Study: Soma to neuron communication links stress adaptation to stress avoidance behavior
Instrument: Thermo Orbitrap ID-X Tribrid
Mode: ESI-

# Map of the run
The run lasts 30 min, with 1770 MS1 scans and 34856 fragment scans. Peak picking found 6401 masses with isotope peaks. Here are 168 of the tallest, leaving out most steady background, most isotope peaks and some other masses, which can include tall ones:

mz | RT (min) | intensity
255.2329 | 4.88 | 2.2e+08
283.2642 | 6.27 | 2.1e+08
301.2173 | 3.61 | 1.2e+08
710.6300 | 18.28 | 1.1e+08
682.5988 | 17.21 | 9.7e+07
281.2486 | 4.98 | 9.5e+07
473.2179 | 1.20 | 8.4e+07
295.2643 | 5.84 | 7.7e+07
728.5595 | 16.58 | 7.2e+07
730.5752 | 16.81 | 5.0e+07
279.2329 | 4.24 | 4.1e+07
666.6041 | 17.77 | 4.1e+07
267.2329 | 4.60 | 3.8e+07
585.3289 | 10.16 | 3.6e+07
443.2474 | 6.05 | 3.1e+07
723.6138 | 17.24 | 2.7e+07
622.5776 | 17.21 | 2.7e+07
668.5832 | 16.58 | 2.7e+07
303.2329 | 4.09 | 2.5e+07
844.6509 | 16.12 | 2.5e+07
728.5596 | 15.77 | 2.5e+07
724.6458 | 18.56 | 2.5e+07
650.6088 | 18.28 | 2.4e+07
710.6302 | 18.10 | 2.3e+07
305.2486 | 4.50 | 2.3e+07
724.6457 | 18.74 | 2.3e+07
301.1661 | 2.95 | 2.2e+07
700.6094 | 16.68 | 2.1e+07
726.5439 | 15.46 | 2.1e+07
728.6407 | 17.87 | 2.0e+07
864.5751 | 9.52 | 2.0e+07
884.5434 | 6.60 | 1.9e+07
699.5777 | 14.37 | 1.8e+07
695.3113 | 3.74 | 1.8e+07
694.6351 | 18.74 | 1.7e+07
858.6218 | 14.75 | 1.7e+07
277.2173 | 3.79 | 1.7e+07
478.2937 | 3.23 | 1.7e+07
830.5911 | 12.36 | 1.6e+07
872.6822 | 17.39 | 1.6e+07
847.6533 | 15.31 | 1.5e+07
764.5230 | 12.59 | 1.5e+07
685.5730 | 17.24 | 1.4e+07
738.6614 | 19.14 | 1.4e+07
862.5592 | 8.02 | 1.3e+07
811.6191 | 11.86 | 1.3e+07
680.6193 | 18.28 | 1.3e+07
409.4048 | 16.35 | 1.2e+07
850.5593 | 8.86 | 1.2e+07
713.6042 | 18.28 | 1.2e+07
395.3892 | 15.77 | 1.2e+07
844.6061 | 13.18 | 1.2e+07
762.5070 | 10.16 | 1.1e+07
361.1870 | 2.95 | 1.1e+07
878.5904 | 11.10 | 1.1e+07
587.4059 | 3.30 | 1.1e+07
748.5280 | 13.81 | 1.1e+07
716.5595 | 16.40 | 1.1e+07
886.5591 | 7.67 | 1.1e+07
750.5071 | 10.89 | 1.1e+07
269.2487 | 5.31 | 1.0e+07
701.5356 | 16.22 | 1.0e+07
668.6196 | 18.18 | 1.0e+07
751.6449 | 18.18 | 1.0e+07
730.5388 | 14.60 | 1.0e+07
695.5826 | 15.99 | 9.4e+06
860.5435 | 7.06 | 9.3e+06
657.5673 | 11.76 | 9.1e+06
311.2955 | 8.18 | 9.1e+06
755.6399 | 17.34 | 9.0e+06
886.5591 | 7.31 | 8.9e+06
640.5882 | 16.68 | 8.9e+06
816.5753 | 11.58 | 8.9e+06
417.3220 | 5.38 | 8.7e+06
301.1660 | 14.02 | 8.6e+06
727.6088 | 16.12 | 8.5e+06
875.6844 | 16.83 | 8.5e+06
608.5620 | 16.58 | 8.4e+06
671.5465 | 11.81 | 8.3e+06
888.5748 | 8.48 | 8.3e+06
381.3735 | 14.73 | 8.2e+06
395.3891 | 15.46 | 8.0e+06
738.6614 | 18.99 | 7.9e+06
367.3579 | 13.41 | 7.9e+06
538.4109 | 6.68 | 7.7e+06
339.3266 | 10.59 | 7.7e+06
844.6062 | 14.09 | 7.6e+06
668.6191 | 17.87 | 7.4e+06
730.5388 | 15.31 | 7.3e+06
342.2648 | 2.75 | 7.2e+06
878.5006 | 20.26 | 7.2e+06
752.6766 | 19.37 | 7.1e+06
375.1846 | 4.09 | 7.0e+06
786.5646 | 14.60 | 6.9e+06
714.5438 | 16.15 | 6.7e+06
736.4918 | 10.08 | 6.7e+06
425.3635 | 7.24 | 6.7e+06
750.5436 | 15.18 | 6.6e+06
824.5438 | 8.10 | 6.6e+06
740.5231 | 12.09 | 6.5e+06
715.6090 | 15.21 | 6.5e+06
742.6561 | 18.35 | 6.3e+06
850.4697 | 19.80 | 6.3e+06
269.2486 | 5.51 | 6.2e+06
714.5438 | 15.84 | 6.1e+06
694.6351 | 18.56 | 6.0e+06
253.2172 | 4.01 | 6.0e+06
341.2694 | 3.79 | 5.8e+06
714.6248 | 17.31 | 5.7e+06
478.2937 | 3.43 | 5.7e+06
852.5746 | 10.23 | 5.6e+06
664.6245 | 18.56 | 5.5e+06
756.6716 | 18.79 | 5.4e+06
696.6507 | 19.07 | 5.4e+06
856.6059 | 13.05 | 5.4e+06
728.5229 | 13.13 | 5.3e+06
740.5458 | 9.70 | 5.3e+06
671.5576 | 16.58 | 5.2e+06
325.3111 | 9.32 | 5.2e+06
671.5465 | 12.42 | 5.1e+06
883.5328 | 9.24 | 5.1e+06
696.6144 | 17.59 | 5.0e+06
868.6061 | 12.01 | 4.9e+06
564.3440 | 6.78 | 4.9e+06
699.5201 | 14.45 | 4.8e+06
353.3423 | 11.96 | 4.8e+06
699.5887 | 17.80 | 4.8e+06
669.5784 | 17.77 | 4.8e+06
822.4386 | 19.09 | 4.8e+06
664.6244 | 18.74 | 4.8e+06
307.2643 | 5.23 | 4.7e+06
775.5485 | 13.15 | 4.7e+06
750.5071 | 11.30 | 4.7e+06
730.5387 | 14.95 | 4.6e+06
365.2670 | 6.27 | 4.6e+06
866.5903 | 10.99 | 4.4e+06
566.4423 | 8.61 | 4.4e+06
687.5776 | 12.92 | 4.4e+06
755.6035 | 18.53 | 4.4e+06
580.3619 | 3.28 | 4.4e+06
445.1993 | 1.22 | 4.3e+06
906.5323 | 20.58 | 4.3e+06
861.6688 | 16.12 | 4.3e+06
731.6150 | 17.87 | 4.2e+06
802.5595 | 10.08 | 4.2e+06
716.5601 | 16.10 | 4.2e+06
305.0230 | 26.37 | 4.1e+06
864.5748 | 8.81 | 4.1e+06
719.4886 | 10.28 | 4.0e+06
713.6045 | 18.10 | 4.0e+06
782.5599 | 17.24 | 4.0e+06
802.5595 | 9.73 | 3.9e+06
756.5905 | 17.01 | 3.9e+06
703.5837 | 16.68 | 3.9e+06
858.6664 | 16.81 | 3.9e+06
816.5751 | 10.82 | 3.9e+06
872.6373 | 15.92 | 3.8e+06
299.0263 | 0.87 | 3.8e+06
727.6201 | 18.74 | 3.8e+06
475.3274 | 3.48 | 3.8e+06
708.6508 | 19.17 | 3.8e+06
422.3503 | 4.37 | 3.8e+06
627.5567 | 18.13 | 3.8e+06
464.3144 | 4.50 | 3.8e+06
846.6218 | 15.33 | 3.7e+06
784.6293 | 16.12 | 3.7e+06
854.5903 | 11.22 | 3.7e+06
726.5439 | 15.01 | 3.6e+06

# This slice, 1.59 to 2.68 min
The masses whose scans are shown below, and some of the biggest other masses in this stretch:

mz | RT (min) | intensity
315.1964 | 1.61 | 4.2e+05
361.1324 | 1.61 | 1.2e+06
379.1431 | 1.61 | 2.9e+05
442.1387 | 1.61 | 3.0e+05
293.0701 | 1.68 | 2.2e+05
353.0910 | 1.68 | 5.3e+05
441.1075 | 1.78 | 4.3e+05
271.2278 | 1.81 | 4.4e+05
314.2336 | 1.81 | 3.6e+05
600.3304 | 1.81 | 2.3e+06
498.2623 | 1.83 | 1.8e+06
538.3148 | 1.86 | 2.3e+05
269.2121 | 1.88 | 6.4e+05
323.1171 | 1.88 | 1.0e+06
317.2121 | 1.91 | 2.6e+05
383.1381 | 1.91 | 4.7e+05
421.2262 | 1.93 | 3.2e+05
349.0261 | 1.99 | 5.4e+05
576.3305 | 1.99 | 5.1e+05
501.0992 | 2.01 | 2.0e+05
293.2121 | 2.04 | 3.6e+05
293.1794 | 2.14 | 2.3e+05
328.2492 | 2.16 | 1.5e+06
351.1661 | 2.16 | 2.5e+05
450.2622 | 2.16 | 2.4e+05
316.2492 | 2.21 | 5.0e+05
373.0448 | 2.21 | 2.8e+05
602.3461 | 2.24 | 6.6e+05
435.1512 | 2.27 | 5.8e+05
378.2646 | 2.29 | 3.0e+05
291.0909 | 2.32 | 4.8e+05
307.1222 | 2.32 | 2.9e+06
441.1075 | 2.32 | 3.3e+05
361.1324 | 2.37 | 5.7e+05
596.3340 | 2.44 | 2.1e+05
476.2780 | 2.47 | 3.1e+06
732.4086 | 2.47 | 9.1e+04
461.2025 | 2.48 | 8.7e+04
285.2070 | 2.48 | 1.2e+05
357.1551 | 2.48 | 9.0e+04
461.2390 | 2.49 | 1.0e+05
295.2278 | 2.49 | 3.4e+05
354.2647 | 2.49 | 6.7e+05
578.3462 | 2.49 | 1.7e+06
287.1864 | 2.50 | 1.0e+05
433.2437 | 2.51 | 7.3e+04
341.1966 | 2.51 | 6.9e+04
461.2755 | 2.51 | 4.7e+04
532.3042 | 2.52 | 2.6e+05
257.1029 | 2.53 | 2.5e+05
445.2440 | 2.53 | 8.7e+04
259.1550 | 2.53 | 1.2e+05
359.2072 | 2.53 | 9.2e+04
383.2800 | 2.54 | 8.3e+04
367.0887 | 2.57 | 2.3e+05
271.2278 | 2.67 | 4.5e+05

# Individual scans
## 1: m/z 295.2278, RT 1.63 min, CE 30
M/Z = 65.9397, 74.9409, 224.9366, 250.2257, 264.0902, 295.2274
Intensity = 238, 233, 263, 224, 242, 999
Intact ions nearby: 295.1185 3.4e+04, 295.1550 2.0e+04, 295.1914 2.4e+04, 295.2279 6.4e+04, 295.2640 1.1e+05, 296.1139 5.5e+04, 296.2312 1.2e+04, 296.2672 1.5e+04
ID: Composition C18H31O3-; not identified further. This scan alone may not settle the call. The spectrum may be mixed.

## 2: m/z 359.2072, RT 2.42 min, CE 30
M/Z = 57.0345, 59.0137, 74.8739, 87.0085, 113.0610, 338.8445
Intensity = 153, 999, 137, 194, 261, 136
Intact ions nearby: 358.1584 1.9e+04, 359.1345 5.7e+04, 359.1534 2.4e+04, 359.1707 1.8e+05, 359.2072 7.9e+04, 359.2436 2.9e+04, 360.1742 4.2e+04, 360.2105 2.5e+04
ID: Composition C18H31O7-; not identified further.
Peaks:
113.0610 = C6H9O2-
87.0085 = C3H3O3-
59.0137 = C2H3O2-
57.0345 = C3H5O-

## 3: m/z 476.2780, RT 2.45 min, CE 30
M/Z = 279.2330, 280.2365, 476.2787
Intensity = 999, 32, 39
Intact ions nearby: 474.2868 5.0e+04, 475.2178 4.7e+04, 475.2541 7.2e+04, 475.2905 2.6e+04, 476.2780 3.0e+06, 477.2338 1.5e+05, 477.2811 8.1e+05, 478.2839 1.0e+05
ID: Ion C23H43NO7P-, likely [M-H]- of C23H44NO7P; structure open. Likely class: Glycerophospholipids.
Peaks:
476.2787 = precursor
279.2330 = C18H31O2-

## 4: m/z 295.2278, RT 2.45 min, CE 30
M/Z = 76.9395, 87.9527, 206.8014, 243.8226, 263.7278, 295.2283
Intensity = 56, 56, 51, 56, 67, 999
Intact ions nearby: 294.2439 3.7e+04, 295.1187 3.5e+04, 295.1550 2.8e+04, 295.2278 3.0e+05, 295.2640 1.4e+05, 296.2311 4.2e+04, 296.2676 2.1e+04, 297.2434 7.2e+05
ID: Best ion formula, uncertain: C18H31O3-. This scan alone may not settle the call.

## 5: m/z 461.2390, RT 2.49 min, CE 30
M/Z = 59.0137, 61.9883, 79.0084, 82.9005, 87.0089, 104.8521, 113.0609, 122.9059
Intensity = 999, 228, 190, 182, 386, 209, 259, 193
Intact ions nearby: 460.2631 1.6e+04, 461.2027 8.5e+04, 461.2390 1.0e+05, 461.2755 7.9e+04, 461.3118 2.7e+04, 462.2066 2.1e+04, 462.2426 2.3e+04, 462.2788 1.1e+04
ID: Best ion formula, uncertain: C22H37O10-. This scan alone may not settle the call. The spectrum may be mixed.
Peaks:
113.0609 = C6H9O2-
87.0089 = C3H3O3-
59.0137 = C2H3O2-

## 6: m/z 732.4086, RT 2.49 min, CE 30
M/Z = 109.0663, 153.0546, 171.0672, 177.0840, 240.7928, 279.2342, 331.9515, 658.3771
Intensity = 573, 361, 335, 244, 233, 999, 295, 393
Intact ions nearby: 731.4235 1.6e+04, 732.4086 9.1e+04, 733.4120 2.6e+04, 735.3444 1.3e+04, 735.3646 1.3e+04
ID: No annotation.

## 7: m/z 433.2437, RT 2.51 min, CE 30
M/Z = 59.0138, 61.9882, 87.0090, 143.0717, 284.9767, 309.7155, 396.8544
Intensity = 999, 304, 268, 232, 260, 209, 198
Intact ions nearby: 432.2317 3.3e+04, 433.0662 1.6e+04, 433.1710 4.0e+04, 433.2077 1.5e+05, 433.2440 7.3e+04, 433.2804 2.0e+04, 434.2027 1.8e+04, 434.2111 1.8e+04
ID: Composition C21H37O9-; not identified further. Another ion of the same compound would help confirm this.
Peaks:
143.0717 = C7H11O3-
87.0090 = C3H3O3-
59.0138 = C2H3O2-

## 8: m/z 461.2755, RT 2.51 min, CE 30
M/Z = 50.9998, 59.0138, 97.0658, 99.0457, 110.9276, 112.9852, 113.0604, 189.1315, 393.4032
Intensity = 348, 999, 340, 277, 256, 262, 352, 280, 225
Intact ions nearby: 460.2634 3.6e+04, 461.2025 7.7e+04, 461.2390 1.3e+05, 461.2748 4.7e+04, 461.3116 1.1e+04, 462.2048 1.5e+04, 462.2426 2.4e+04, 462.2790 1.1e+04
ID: Unknown. The spectrum may be mixed.

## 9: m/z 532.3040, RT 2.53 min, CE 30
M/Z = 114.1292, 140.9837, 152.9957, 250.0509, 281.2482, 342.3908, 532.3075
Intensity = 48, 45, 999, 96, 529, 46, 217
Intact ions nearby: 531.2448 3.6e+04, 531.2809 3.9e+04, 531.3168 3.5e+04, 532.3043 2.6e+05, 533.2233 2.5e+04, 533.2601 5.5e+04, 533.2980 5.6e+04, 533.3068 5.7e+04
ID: Best ion formula, uncertain: C26H47NO8P-.
Peaks:
532.3075 = precursor
281.2482 = C18H33O2-
152.9957 = C3H6O5P-
114.1292 = C7H16N-

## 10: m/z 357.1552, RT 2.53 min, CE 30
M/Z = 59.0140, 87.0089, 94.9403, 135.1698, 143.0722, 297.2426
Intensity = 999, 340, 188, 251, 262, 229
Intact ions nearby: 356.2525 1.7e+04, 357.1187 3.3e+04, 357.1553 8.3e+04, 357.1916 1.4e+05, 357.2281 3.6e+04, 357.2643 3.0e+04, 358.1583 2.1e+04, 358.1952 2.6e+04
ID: Composition C17H25O8-; not identified further. This scan alone may not settle the call. The spectrum may be mixed.
Peaks:
143.0722 = C7H11O3-
87.0089 = C3H3O3-
59.0140 = C2H3O2-

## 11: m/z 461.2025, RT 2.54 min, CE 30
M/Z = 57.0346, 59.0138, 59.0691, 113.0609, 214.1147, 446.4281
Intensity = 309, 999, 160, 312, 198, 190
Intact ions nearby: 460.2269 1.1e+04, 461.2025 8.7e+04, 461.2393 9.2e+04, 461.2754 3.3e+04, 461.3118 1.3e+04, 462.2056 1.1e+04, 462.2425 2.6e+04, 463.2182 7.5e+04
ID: Composition C21H33O11-; not identified further.
Peaks:
113.0609 = C6H9O2-
59.0138 = C2H3O2-
57.0346 = C3H5O-

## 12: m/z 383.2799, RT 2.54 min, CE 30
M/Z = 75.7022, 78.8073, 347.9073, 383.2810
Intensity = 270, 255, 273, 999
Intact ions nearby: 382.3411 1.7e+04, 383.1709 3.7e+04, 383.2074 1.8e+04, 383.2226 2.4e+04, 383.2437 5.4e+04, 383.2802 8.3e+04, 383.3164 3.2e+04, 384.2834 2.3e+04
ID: Best ion formula, uncertain: C22H39O5-. This scan alone may not settle the call. The spectrum may be mixed.

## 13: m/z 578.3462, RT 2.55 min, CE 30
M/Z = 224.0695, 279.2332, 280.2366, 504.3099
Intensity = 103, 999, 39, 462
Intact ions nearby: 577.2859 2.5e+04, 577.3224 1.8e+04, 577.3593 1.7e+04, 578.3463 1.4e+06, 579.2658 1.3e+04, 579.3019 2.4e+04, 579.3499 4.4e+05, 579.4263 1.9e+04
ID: Likely the lipid LPC 18:2 (C26H50NO7P, [M+CH3COO]-).
Peaks:
504.3099 = C25H47NO7P-
279.2332 = C18H31O2-
224.0695 = C7H15NO5P-

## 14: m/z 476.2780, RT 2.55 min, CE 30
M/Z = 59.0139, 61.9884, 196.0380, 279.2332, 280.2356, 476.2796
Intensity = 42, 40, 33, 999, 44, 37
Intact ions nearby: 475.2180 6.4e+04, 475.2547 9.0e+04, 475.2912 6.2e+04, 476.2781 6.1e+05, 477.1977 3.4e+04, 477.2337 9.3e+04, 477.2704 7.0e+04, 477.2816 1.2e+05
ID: Lipid: LPE 18:2 (C23H44NO7P, [M-H]-). Double-bond position and branching are not determined.
Peaks:
476.2796 = precursor
279.2332 = C18H31O2-
59.0139 = C2H3O2-

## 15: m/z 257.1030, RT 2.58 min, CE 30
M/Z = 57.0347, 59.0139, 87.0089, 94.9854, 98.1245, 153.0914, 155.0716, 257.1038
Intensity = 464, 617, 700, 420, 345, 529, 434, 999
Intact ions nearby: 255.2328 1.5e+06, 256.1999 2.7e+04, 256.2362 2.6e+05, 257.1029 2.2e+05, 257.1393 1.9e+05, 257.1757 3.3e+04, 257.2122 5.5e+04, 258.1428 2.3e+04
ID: Composition C12H17O6-; not identified further.
Peaks:
257.1038 = precursor
155.0716 = C8H11O3-
153.0914 = C9H13O2-
87.0089 = C3H3O3-
59.0139 = C2H3O2-
57.0347 = C3H5O-

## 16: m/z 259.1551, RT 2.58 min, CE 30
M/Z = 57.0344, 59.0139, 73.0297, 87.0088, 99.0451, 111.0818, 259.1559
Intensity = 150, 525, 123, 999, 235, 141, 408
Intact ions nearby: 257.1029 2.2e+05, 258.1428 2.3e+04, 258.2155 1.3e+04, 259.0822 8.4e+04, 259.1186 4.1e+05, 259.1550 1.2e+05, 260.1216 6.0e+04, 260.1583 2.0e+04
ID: Composition C13H23O5-; not identified further.
Peaks:
259.1559 = precursor
111.0818 = C7H11O-
99.0451 = C5H7O2-
87.0088 = C3H3O3-
73.0297 = C3H5O2-
59.0139 = C2H3O2-
57.0344 = C3H5O-

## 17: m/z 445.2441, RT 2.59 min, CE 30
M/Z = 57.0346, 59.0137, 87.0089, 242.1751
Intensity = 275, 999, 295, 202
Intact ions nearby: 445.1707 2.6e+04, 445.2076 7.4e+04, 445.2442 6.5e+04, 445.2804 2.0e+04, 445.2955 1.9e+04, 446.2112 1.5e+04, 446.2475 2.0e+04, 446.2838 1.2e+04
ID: Composition C22H37O9-; not identified further.
Peaks:
87.0089 = C3H3O3-
59.0137 = C2H3O2-
57.0346 = C3H5O-

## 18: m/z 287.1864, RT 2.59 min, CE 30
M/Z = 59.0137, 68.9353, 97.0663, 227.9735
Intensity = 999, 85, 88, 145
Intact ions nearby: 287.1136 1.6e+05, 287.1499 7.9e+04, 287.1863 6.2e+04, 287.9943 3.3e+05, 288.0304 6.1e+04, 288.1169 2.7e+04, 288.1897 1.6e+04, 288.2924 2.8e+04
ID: Composition C15H27O5-; not identified further.
Peaks:
97.0663 = C6H9O-
59.0137 = C2H3O2-

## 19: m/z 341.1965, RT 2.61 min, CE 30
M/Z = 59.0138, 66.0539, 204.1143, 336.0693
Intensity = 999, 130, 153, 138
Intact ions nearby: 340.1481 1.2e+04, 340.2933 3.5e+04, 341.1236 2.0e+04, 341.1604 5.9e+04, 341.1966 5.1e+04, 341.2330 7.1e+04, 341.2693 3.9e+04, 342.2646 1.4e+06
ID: Best ion formula, uncertain: C18H29O6-. The spectrum may be mixed.
Peaks:
59.0138 = C2H3O2-

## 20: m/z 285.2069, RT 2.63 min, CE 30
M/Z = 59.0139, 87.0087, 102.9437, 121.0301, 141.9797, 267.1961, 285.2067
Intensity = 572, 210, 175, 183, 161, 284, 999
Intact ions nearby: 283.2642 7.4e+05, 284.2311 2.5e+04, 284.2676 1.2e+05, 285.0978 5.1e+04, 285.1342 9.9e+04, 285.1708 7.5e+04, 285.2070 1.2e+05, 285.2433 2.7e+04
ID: Composition C16H29O4-; not identified further.
Peaks:
285.2067 = precursor
267.1961 = C16H27O3-
121.0301 = C7H5O2-
87.0087 = C3H3O3-
59.0139 = C2H3O2-

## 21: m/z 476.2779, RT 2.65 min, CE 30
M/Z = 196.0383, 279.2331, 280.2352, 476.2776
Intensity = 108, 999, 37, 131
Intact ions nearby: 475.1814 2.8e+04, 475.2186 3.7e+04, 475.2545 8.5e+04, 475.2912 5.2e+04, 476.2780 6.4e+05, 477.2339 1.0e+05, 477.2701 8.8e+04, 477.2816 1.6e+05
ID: LPE 18:2, C23H44NO7P, [M-H]-; lysophosphatidylethanolamine by its class-specific fragments. Double-bond position and branching are not determined.
Peaks:
476.2776 = precursor
279.2331 = C18H31O2-
196.0383 = C5H11NO5P-

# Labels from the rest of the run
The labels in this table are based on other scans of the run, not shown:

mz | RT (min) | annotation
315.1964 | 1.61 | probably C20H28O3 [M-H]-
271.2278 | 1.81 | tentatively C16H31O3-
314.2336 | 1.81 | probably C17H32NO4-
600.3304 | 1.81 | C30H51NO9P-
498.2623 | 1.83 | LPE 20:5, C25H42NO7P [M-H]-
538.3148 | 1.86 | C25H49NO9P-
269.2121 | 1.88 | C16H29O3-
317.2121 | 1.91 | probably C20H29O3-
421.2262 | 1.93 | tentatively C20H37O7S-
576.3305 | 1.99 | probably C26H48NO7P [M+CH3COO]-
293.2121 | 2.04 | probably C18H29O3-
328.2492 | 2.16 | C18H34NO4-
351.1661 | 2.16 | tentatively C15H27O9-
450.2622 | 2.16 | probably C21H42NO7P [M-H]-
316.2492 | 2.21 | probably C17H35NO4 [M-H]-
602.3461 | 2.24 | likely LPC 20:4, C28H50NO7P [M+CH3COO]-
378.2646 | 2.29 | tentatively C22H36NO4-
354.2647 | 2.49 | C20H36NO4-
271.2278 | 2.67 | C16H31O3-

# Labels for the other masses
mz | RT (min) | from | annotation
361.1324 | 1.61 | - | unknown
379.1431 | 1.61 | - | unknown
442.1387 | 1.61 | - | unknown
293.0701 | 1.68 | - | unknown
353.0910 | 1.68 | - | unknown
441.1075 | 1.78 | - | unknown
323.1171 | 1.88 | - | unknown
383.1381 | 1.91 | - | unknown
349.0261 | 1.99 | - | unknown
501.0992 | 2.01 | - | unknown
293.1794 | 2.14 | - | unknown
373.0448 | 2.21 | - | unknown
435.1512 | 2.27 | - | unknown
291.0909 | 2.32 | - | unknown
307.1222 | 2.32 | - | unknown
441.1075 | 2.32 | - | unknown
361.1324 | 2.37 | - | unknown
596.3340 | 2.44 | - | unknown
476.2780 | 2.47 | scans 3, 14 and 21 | LPE 18:2, C23H44NO7P [M-H]-
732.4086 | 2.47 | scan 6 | unknown
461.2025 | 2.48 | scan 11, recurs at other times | C21H33O11- (perhaps background, or a peak's tail)
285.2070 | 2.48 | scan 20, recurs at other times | C16H29O4- (perhaps background, or a peak's tail)
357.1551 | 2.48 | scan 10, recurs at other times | probably C17H25O8- (the spectrum may be mixed) (perhaps background, or a peak's tail)
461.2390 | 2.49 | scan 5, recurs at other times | tentatively C22H37O10- (the spectrum may be mixed) (perhaps background, or a peak's tail)
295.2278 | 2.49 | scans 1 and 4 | probably C18H31O3- (the spectrum may be mixed)
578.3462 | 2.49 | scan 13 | likely LPC 18:2, C26H50NO7P [M+CH3COO]-
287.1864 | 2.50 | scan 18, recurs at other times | C15H27O5- (perhaps background, or a peak's tail)
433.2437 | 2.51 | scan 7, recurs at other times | probably C21H37O9- (perhaps background, or a peak's tail)
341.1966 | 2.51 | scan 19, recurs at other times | tentatively C18H29O6- (the spectrum may be mixed) (perhaps background, or a peak's tail)
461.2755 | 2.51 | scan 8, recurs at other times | unknown (perhaps background, or a peak's tail)
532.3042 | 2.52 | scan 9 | tentatively C26H47NO8P-
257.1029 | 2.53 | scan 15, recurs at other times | C12H17O6- (perhaps background, or a peak's tail)
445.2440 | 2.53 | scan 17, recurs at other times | C22H37O9- (perhaps background, or a peak's tail)
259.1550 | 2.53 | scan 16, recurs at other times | C13H23O5- (perhaps background, or a peak's tail)
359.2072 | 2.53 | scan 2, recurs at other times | C18H31O7- (perhaps background, or a peak's tail)
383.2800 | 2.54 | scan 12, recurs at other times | tentatively C22H39O5- (the spectrum may be mixed) (perhaps background, or a peak's tail)
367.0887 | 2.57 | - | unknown